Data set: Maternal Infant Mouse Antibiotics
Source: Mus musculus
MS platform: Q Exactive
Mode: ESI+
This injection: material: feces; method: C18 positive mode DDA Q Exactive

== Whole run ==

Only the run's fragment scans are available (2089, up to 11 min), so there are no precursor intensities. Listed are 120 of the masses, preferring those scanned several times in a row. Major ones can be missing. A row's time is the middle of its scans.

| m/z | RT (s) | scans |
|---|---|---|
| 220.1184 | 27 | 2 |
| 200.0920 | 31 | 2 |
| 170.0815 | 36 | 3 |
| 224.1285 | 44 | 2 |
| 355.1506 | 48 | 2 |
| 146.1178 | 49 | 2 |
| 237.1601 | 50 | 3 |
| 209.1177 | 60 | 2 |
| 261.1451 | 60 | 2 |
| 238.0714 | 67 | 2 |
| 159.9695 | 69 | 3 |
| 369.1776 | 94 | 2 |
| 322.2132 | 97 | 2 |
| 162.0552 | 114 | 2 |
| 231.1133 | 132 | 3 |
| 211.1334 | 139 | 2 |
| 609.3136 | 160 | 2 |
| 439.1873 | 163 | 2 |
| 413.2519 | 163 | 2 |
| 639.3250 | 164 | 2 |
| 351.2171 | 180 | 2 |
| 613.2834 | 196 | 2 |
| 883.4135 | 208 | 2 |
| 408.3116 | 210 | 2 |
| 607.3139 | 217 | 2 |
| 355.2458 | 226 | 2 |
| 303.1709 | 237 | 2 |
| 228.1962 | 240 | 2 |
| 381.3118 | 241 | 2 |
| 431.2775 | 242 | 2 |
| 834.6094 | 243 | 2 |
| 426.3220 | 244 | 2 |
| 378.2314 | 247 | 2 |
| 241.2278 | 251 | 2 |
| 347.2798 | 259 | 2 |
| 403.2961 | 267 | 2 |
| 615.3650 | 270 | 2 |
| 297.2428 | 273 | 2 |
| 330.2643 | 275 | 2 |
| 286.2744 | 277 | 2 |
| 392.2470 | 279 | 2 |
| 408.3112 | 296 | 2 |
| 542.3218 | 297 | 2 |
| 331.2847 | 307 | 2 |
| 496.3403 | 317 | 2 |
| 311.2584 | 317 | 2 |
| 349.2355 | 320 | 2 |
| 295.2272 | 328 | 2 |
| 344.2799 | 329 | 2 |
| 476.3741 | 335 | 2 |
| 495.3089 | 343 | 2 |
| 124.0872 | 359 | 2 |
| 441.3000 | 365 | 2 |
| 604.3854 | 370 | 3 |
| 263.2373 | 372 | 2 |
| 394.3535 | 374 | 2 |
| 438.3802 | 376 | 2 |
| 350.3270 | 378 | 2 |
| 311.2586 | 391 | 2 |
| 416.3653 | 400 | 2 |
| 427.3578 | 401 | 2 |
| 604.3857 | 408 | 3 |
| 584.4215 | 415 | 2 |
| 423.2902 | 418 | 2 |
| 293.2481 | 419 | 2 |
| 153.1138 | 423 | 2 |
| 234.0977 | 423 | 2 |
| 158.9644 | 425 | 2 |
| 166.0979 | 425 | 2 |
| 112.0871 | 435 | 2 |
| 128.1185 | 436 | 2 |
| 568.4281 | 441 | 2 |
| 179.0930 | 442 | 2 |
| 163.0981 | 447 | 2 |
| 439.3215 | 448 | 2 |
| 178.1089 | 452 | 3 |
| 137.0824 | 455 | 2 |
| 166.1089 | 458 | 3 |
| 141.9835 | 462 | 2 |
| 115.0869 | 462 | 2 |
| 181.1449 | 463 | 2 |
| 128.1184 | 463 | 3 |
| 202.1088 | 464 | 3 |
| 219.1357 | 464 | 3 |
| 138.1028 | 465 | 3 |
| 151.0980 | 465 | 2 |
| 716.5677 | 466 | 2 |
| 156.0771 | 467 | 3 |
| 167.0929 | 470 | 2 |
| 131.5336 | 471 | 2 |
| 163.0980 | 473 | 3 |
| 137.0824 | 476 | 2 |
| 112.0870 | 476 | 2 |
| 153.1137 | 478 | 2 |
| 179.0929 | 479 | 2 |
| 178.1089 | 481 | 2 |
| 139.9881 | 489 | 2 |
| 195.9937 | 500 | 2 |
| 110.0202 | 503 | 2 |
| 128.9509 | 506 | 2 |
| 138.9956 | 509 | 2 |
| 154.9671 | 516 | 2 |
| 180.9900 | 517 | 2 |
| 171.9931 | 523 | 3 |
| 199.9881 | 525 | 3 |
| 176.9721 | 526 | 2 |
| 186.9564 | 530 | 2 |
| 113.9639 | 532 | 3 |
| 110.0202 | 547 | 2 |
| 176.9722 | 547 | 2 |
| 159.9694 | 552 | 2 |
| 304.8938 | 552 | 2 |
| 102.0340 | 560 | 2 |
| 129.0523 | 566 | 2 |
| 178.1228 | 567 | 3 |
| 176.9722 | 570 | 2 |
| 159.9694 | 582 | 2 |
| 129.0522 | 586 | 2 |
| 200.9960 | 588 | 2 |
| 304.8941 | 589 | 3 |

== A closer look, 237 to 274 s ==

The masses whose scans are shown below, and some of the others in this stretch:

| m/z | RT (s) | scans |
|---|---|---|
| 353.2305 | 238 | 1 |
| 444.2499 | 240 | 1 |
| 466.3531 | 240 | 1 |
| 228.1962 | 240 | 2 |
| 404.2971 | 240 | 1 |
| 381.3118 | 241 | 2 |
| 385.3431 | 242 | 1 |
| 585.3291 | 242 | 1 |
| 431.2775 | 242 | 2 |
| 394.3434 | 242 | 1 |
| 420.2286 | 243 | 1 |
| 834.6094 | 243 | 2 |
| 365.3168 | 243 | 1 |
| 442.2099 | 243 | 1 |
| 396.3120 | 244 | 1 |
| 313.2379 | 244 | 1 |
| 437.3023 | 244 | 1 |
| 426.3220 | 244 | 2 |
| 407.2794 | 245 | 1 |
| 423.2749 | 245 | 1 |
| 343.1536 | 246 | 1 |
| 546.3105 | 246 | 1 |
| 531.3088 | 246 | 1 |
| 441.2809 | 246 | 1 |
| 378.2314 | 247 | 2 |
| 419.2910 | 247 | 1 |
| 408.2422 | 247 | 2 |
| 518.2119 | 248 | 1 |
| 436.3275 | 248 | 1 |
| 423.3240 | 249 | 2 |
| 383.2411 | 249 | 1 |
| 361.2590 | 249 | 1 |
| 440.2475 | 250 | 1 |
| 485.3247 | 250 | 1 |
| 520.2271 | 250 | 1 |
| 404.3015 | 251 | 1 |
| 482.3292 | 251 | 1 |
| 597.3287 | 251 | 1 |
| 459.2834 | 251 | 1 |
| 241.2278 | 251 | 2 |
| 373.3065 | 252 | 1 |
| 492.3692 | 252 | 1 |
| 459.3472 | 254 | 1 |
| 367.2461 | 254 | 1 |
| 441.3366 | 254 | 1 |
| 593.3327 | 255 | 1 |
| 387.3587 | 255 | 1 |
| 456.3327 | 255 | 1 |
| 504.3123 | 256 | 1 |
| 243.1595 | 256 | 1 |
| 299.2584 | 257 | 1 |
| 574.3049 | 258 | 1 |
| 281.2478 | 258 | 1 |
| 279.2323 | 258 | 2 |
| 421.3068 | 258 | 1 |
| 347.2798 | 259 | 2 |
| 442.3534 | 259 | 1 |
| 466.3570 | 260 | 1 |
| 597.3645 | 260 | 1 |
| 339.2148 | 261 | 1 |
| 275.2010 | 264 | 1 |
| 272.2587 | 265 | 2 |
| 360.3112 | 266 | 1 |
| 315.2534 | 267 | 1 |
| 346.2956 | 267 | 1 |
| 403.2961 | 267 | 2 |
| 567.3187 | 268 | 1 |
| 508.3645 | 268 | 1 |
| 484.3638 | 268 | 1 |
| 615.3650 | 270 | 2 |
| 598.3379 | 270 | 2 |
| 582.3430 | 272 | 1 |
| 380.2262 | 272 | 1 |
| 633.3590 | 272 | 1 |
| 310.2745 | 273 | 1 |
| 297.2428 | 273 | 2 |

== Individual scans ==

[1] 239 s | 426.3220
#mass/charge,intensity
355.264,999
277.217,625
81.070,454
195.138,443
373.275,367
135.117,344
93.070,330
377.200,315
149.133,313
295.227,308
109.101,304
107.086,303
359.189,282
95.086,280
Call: Ion C24H44NO5+, likely [M+NH4]+ of C24H40O5; structure open.
Fragment ions:
81.070 C6H9+
93.070 C7H9+
95.086 C7H11+
107.086 C8H11+
109.101 C8H13+
135.117 C10H15+
149.133 C11H17+
195.138 C12H19O2+
277.217 C18H29O2+
295.227 C18H31O3+
355.264 C24H35O2+
373.275 C24H37O3+

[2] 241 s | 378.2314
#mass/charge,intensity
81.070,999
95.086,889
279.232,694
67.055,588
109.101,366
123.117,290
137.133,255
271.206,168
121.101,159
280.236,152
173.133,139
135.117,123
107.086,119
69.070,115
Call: Ion C18H36NO5S+, likely [M+NH4]+ of C18H32O5S; structure open.
Fragment ions:
67.055 C5H7+
69.070 C5H9+
81.070 C6H9+
95.086 C7H11+
107.086 C8H11+
109.101 C8H13+
123.117 C9H15+
135.117 C10H15+
137.133 C10H17+
173.133 C13H17+
279.232 C18H31O2+

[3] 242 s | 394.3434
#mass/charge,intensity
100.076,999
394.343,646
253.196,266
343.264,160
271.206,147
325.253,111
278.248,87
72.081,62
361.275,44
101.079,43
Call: Ion formula probably C23H44N3O2+.
Fragment ions:
72.081 C4H10N+
100.076 C5H10NO+
278.248 C18H32NO+
394.343 precursor
Possible structures for C23H43N3O2 [M+H]+ (probability):
CCCCCC=CCC=CCCCC(=O)NCCCCNCCCNC(C)=O (in silico), p=0.12
not listed, p=0.88

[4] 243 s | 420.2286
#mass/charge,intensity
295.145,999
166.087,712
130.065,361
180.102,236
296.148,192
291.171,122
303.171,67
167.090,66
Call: Ion formula probably C25H30N3O3+.
Fragment ions:
130.065 C9H8N+
166.087 C9H12NO2+
180.102 C10H14NO2+
291.171 C16H23N2O3+
295.145 C18H19N2O2+
303.171 C17H23N2O3+

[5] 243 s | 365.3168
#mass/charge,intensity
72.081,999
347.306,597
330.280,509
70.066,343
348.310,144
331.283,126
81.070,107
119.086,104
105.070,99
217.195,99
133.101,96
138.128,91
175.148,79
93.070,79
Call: A weak lead: FA 18:3;O amide of putrescine, C22H40N2O2, [M+H]+.
Fragment ions:
70.066 C4H8N+
72.081 C4H10N+
81.070 C6H9+
93.070 C7H9+
105.070 C8H9+
119.086 C9H11+
133.101 C10H13+
138.128 C9H16N+
175.148 C13H19+
217.195 C16H25+
330.280 C22H36NO+
347.306 C22H39N2O+

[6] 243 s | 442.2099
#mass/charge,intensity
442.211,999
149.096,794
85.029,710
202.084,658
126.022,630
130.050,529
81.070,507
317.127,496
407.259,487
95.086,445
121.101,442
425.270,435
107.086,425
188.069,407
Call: Ion formula probably C25H29N3NaO3+. This ion alone may not settle the call.
Fragment ions:
81.070 C6H9+
85.029 C4H5O2+
95.086 C7H11+
107.086 C8H11+
130.050 C5H8NO3+
149.096 C10H13O+
188.069 C9H11NNaO2+
202.084 C10H13NNaO2+
317.127 C18H18N2NaO2+
442.211 precursor

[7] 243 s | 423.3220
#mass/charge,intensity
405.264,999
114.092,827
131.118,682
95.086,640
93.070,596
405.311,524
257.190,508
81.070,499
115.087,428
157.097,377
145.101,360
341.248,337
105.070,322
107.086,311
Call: Ion C24H43N2O4+, likely [M+H]+ of C24H42N2O4; structure open. A better scan would help confirm this.
Fragment ions:
81.070 C6H9+
93.070 C7H9+
95.086 C7H11+
105.070 C8H9+
107.086 C8H11+
114.092 C6H12NO+
115.087 C5H11N2O+
131.118 C6H15N2O+
145.101 C11H13+
157.097 C7H13N2O2+
341.248 C23H33O2+
405.311 C24H41N2O3+

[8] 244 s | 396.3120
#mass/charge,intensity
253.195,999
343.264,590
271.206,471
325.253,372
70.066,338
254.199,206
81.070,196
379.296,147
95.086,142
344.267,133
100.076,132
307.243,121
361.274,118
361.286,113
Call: Composition C23H42NO4+; not identified further.

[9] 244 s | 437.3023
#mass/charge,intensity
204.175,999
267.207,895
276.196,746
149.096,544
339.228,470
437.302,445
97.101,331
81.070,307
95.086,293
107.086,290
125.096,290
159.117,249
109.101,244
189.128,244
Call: Ion formula probably C24H41N2O5+.
Fragment ions:
81.070 C6H9+
95.086 C7H11+
97.101 C7H13+
107.086 C8H11+
109.101 C8H13+
125.096 C8H13O+
149.096 C10H13O+
159.117 C12H15+
189.128 C13H17O+
204.175 C14H22N+
267.207 C15H27N2O2+
276.196 C17H26NO2+
339.228 C18H31N2O4+
437.302 precursor

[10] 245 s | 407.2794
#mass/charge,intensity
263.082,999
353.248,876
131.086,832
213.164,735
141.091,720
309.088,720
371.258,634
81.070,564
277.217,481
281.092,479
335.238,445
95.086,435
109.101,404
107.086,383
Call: Ion C24H39O5+, likely [M+H]+ of C24H38O5; structure open.
Fragment ions:
81.070 C6H9+
95.086 C7H11+
107.086 C8H11+
109.101 C8H13+
131.086 C10H11+
141.091 C8H13O2+
213.164 C16H21+
277.217 C18H29O2+
335.238 C24H31O+
353.248 C24H33O2+
371.258 C24H35O3+

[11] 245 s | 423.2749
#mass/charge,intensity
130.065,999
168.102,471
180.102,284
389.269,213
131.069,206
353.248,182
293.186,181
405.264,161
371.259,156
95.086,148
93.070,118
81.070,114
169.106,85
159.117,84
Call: Composition C24H39O6+; not identified further. A better scan would help confirm this. Much of the strong signal is not assigned to this ion.

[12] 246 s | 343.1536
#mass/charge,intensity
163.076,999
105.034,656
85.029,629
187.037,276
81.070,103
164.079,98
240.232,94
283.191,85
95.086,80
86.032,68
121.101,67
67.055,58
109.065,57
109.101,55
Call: [M+H]+ of C20H22O5; a weak lead is Di(propylene glycol) dibenzoate, CC(COCC(C)OC(=O)c1ccccc1)OC(=O)c1ccccc1 or something close to it.
Fragment ions:
67.055 C5H7+
81.070 C6H9+
85.029 C4H5O2+
95.086 C7H11+
105.034 C7H5O+
109.065 C7H9O+
109.101 C8H13+
163.076 C10H11O2+
Possible structures for C20H22O5 [M+H]+ (probability):
Di(propylene glycol) dibenzoate, CC(COCC(C)OC(=O)c1ccccc1)OC(=O)c1ccccc1, p=0.15
not listed, p=0.85

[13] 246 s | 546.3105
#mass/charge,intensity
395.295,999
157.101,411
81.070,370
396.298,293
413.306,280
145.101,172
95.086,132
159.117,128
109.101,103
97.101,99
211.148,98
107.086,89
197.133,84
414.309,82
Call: Ion C27H48NO8S+, likely [M+NH4]+ of C27H44O8S; structure open.

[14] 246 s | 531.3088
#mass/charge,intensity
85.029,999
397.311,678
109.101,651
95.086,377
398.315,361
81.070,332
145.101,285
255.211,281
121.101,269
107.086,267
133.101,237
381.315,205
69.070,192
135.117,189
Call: Small ions: 145.101 C11H13+, 135.117 C10H15+, 133.101 C10H13+, 109.101 C8H13+, 107.086 C8H11+, 95.086 C7H11+, 85.029 C4H5O2+, 81.070 C6H9+, 69.070 C5H9+.

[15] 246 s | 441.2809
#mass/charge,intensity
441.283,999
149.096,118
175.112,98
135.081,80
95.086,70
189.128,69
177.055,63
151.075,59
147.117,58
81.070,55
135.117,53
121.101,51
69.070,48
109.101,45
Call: A weak lead: LPC 12:0, C20H42NO7P, [M+H]+. The selected precursor is its M+1 isotope peak.

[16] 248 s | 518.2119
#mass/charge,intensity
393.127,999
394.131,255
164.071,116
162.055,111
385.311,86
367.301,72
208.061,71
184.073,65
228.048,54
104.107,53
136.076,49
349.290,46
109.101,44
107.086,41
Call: Small ions: 104.107 C5H14NO+. Candidate ion formulas, none certain: C29H32N3O4S+ 0.15.

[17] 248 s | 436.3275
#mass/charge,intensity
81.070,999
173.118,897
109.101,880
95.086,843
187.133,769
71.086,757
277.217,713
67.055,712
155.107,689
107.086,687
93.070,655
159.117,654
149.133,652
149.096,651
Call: Composition C22H46NO7+; not identified further.
Fragment ions:
67.055 C5H7+
71.086 C5H11+
81.070 C6H9+
93.070 C7H9+
95.086 C7H11+
107.086 C8H11+
109.101 C8H13+
149.096 C10H13O+
149.133 C11H17+
155.107 C9H15O2+
159.117 C12H15+
173.118 C9H17O3+
187.133 C10H19O3+

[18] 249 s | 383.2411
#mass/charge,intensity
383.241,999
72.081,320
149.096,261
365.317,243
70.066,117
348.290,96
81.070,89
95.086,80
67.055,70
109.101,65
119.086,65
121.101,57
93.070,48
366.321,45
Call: Small ions: 149.096 C10H13O+, 119.086 C9H11+, 109.101 C8H13+, 95.086 C7H11+, 93.070 C7H9+, 81.070 C6H9+, 72.081 C4H10N+, 70.066 C4H8N+, 67.055 C5H7+. Commonly read as 70.066 (proline immonium), though other structures fit.

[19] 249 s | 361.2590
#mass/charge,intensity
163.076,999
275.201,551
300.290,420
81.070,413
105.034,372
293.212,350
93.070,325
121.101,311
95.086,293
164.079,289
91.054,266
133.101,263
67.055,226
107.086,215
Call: A weak lead: FA 18:1;O4 methyl ester, C19H36O6, [M+H]+.
Fragment ions:
67.055 C5H7+
81.070 C6H9+
91.054 C7H7+
93.070 C7H9+
95.086 C7H11+
105.034 C7H5O+
107.086 C8H11+
133.101 C10H13+
163.076 C10H11O2+
275.201 C18H27O2+
293.212 C18H29O3+

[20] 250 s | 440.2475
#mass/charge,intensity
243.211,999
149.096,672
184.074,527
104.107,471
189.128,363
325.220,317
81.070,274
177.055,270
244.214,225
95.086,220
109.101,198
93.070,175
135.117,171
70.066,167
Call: Candidate ion formulas, none certain: C23H38NO5S+ 0.89. If C23H38NO5S+: assigned product ions: 325.220 C19H33O2S+, 243.211 C18H27+, 189.128 C13H17O+, 177.055 C10H9O3+, 149.096 C10H13O+, 135.117 C10H15+, 109.101 C8H13+, 104.107 C5H14NO+, 95.086 C7H11+, 93.070 C7H9+, 81.070 C6H9+, 70.066 C4H8N+.

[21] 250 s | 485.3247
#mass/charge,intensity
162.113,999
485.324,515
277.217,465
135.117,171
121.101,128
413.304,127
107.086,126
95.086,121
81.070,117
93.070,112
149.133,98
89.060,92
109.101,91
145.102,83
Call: Small ions: 162.113 C7H16NO3+, 149.133 C11H17+, 145.102 C11H13+, 135.117 C10H15+, 109.101 C8H13+, 107.086 C8H11+, 95.086 C7H11+, 93.070 C7H9+, 89.060 C4H9O2+, 81.070 C6H9+.

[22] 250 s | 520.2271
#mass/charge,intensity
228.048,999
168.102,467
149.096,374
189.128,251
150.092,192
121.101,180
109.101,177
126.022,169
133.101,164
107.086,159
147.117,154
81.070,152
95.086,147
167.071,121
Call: Small ions: 150.092 C9H12NO+, 149.096 C10H13O+, 147.117 C11H15+, 133.101 C10H13+, 109.101 C8H13+, 107.086 C8H11+, 95.086 C7H11+, 81.070 C6H9+. Candidate ion formulas, none certain: C29H34N3O4S+ 0.28.

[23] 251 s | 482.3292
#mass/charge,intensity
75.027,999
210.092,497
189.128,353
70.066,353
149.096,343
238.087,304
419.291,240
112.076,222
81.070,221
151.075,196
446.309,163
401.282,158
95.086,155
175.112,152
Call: Ion formula probably C27H48NO4S+.
Fragment ions:
70.066 C4H8N+
75.027 C3H7S+
81.070 C6H9+
95.086 C7H11+
112.076 C6H10NO+
149.096 C10H13O+
151.075 C9H11O2+
175.112 C12H15O+
189.128 C13H17O+
210.092 C14H12NO+
446.309 C27H44NO2S+
Possible structures for C27H47NO4S [M+H]+ (probability):
CSCCNC(=O)CCC(C)C1CCC2C3C(O)C(O)C4CC(O)CCC4(C)C3CCC12C, p=0.41
CSCCNC(=O)CCC(C)C1CCC2C3C(O)CC4CC(O)CCC4(C)C3CC(O)C12C, p=0.19
not listed, p=0.40

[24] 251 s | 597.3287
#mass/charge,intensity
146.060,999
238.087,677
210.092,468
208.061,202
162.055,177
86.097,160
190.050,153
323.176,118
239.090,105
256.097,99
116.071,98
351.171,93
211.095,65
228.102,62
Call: Ion formula probably C32H45N4O7+. This ion alone may not settle the call.
Fragment ions:
86.097 C5H12N+
116.071 C5H10NO2+
146.060 C9H8NO+
162.055 C9H8NO2+
190.050 C10H8NO3+
208.061 C10H10NO4+
210.092 C14H12NO+
228.102 C14H14NO2+
238.087 C15H12NO2+
256.097 C15H14NO3+
323.176 C20H23N2O2+
351.171 C21H23N2O3+

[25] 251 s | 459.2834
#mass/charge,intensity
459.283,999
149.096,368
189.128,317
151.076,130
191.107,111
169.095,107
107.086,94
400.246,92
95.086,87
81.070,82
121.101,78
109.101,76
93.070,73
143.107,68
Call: Small ions: 151.076 C9H11O2+, 149.096 C10H13O+, 143.107 C8H15O2+, 109.101 C8H13+, 107.086 C8H11+, 95.086 C7H11+, 93.070 C7H9+, 81.070 C6H9+.

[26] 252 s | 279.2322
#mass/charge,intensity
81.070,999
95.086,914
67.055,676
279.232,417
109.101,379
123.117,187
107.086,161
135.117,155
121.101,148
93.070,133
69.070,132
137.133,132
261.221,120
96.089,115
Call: Composition C18H31O2+; not identified further. Likely class: Fatty Acyls.
Fragment ions:
67.055 C5H7+
69.070 C5H9+
81.070 C6H9+
93.070 C7H9+
95.086 C7H11+
107.086 C8H11+
109.101 C8H13+
123.117 C9H15+
135.117 C10H15+
137.133 C10H17+
261.221 C18H29O+
279.232 precursor

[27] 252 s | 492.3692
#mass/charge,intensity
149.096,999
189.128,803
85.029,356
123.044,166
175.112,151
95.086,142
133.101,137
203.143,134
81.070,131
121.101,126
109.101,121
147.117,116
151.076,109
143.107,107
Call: Ion formula probably C29H50NO5+.
Fragment ions:
81.070 C6H9+
85.029 C4H5O2+
95.086 C7H11+
109.101 C8H13+
123.044 C7H7O2+
133.101 C10H13+
143.107 C8H15O2+
147.117 C11H15+
149.096 C10H13O+
151.076 C9H11O2+
175.112 C12H15O+
189.128 C13H17O+
203.143 C14H19O+

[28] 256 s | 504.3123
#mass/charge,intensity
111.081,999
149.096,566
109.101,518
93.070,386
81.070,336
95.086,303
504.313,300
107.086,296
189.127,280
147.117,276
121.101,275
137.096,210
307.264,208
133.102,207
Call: [M+Na]+ of C27H47NO4S; a weak lead is CSCCNC(=O)CCC(C)C1CCC2C3C(O)CC4CC(O)CCC4(C)C3CC(O)C12C or something close to it. This ion alone may not settle the call.
Fragment ions:
81.070 C6H9+
93.070 C7H9+
95.086 C7H11+
107.086 C8H11+
109.101 C8H13+
111.081 C7H11O+
133.102 C10H13+
137.096 C9H13O+
147.117 C11H15+
149.096 C10H13O+
189.127 C13H17O+
307.264 C20H35O2+
504.313 precursor

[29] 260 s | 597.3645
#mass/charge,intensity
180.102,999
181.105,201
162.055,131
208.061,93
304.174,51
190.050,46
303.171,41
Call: [M+H]+ of C33H48N4O6; best candidate, uncertain: Stercobilinogen, CCC1C(=O)NC(Cc2[nH]c(Cc3[nH]c(CC4NC(=O)C(C)C4CC)c(C)c3CCC(=O)O)c(CCC(=O)O)c2C)C1C. This ion alone may not settle the call.
Fragment ions:
162.055 C9H8NO2+
180.102 C10H14NO2+
190.050 C10H8NO3+
208.061 C10H10NO4+
303.171 C17H23N2O3+

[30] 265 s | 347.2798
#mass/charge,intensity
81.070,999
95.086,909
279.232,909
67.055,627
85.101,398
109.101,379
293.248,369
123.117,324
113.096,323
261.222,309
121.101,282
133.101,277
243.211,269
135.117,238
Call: Ion C19H39O5+, likely [M+H]+ of C19H38O5; structure open. Likely class: Fatty Acyls.
Fragment ions:
67.055 C5H7+
81.070 C6H9+
85.101 C6H13+
95.086 C7H11+
109.101 C8H13+
113.096 C7H13O+
123.117 C9H15+
133.101 C10H13+
135.117 C10H15+
243.211 C18H27+
261.222 C18H29O+
279.232 C18H31O2+
293.248 C19H33O2+

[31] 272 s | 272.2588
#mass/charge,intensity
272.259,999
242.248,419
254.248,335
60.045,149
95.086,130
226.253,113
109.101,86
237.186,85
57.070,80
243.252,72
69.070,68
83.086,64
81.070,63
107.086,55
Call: Composition C16H34NO2+; not identified further.
Fragment ions:
57.070 C4H9+
60.045 C2H6NO+
69.070 C5H9+
81.070 C6H9+
83.086 C6H11+
95.086 C7H11+
107.086 C8H11+
109.101 C8H13+
226.253 C15H32N+
242.248 C15H32NO+
254.248 C16H32NO+
272.259 precursor

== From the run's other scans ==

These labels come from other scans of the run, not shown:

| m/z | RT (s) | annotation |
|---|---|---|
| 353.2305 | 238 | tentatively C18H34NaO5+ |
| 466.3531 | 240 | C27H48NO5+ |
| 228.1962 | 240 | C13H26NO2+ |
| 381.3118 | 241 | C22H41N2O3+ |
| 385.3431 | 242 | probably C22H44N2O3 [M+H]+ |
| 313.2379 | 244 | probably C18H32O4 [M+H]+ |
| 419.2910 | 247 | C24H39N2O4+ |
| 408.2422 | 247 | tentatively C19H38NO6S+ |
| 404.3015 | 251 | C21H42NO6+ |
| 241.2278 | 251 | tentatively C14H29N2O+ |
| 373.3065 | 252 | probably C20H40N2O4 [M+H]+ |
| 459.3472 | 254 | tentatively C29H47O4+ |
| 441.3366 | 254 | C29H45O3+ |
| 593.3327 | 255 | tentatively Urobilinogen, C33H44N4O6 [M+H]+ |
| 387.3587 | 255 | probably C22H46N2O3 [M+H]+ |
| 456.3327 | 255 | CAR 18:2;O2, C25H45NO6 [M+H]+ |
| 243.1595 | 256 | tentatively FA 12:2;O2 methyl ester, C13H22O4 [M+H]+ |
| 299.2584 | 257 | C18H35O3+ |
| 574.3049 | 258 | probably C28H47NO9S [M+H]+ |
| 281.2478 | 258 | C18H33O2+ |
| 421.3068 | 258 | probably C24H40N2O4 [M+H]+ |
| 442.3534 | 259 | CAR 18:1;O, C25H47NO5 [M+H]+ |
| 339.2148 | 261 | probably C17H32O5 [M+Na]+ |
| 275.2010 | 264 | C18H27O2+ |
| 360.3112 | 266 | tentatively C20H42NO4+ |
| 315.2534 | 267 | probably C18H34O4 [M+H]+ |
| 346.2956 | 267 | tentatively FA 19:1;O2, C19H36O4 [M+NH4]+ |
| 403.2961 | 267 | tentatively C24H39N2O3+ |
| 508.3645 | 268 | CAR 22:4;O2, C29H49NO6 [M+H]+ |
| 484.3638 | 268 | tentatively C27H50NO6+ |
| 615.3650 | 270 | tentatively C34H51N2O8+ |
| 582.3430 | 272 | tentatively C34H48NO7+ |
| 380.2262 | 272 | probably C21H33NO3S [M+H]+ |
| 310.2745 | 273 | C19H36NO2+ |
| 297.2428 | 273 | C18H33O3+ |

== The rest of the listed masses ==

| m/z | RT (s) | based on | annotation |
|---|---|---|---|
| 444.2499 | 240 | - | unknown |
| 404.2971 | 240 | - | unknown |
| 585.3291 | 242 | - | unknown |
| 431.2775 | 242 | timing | probably [M+Na]+ of the molecule that gives 426.3220 (C24H40O5) |
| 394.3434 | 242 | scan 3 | tentatively C23H44N3O2+ |
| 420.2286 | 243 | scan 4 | tentatively C25H30N3O3+ |
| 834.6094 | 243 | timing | probably [2M+NH4]+ of the molecule that gives 426.3220 (C24H40O5) |
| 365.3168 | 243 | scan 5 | tentatively FA 18:3;O amide of putrescine, C22H40N2O2 [M+H]+ |
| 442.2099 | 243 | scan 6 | tentatively C25H29N3NaO3+ |
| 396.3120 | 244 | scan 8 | probably C23H42NO4+ |
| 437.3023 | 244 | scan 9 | tentatively C24H41N2O5+ |
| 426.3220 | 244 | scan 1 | probably C24H40O5 [M+NH4]+ |
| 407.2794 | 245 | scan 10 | probably C24H38O5 [M+H]+ |
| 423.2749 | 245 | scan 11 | probably C24H39O6+ (the spectrum may be mixed) |
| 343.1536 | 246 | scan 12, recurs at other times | tentatively Di(propylene glycol) dibenzoate or an isomer, C20H22O5 [M+H]+, usually a lab contaminant (perhaps background, or a peak's tail) |
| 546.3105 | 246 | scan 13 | probably C27H44O8S [M+NH4]+ |
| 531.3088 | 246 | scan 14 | unknown |
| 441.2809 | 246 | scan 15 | perhaps an isotope peak of C20H43NO7P+ |
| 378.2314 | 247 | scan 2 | probably C18H32O5S [M+NH4]+ |
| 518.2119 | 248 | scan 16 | unknown |
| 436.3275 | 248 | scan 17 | C22H46NO7+ |
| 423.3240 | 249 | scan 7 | probably C24H42N2O4 [M+H]+ |
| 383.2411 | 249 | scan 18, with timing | probably [M+Na]+ of the molecule that gives 361.2590 (tentatively FA 18:1;O4 methyl ester) |
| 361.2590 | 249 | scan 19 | tentatively FA 18:1;O4 methyl ester, C19H36O6 [M+H]+ |
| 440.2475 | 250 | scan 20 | unknown |
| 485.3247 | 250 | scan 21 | unknown |
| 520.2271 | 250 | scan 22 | unknown |
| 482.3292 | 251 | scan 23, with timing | probably [M+H]+ of the molecule that gives 504.3123 (C27H47NO4S) |
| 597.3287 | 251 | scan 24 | tentatively C32H45N4O7+ |
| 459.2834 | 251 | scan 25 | unknown |
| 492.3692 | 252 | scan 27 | tentatively C29H50NO5+ |
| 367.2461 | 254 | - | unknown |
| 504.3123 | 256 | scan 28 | tentatively CSCCNC(=O)CCC(C)C1CCC2C3C(O)CC4CC(O)CCC4(C)C3CC(O)C12C or an isomer, C27H47NO4S [M+Na]+ |
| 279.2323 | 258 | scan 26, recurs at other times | C18H31O2+ (perhaps background, or a peak's tail) |
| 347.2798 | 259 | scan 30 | probably C19H38O5 [M+H]+ |
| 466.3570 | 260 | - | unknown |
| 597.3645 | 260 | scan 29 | tentatively Stercobilinogen, C33H48N4O6 [M+H]+ |
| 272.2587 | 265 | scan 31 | C16H34NO2+ |
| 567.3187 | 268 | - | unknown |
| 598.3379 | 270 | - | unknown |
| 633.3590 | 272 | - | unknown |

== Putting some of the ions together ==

- At 244 s, 3 masses probably come from one molecule, C24H40O5: 426.3220 [M+NH4]+, 431.2775 [M+Na]+ and 834.6094 [2M+NH4]+.
- At 249 s, 2 masses probably come from one molecule, tentatively FA 18:1;O4 methyl ester (C19H36O6): 361.2590 [M+H]+ and 383.2411 [M+Na]+.
- At 256 s, 2 masses probably come from one molecule, tentatively CSCCNC(=O)CCC(C)C1CCC2C3C(O)CC4CC(O)CCC4(C)C3CC(O)C12C or an isomer (C27H47NO4S): 504.3123 [M+Na]+ and 482.3292 [M+H]+.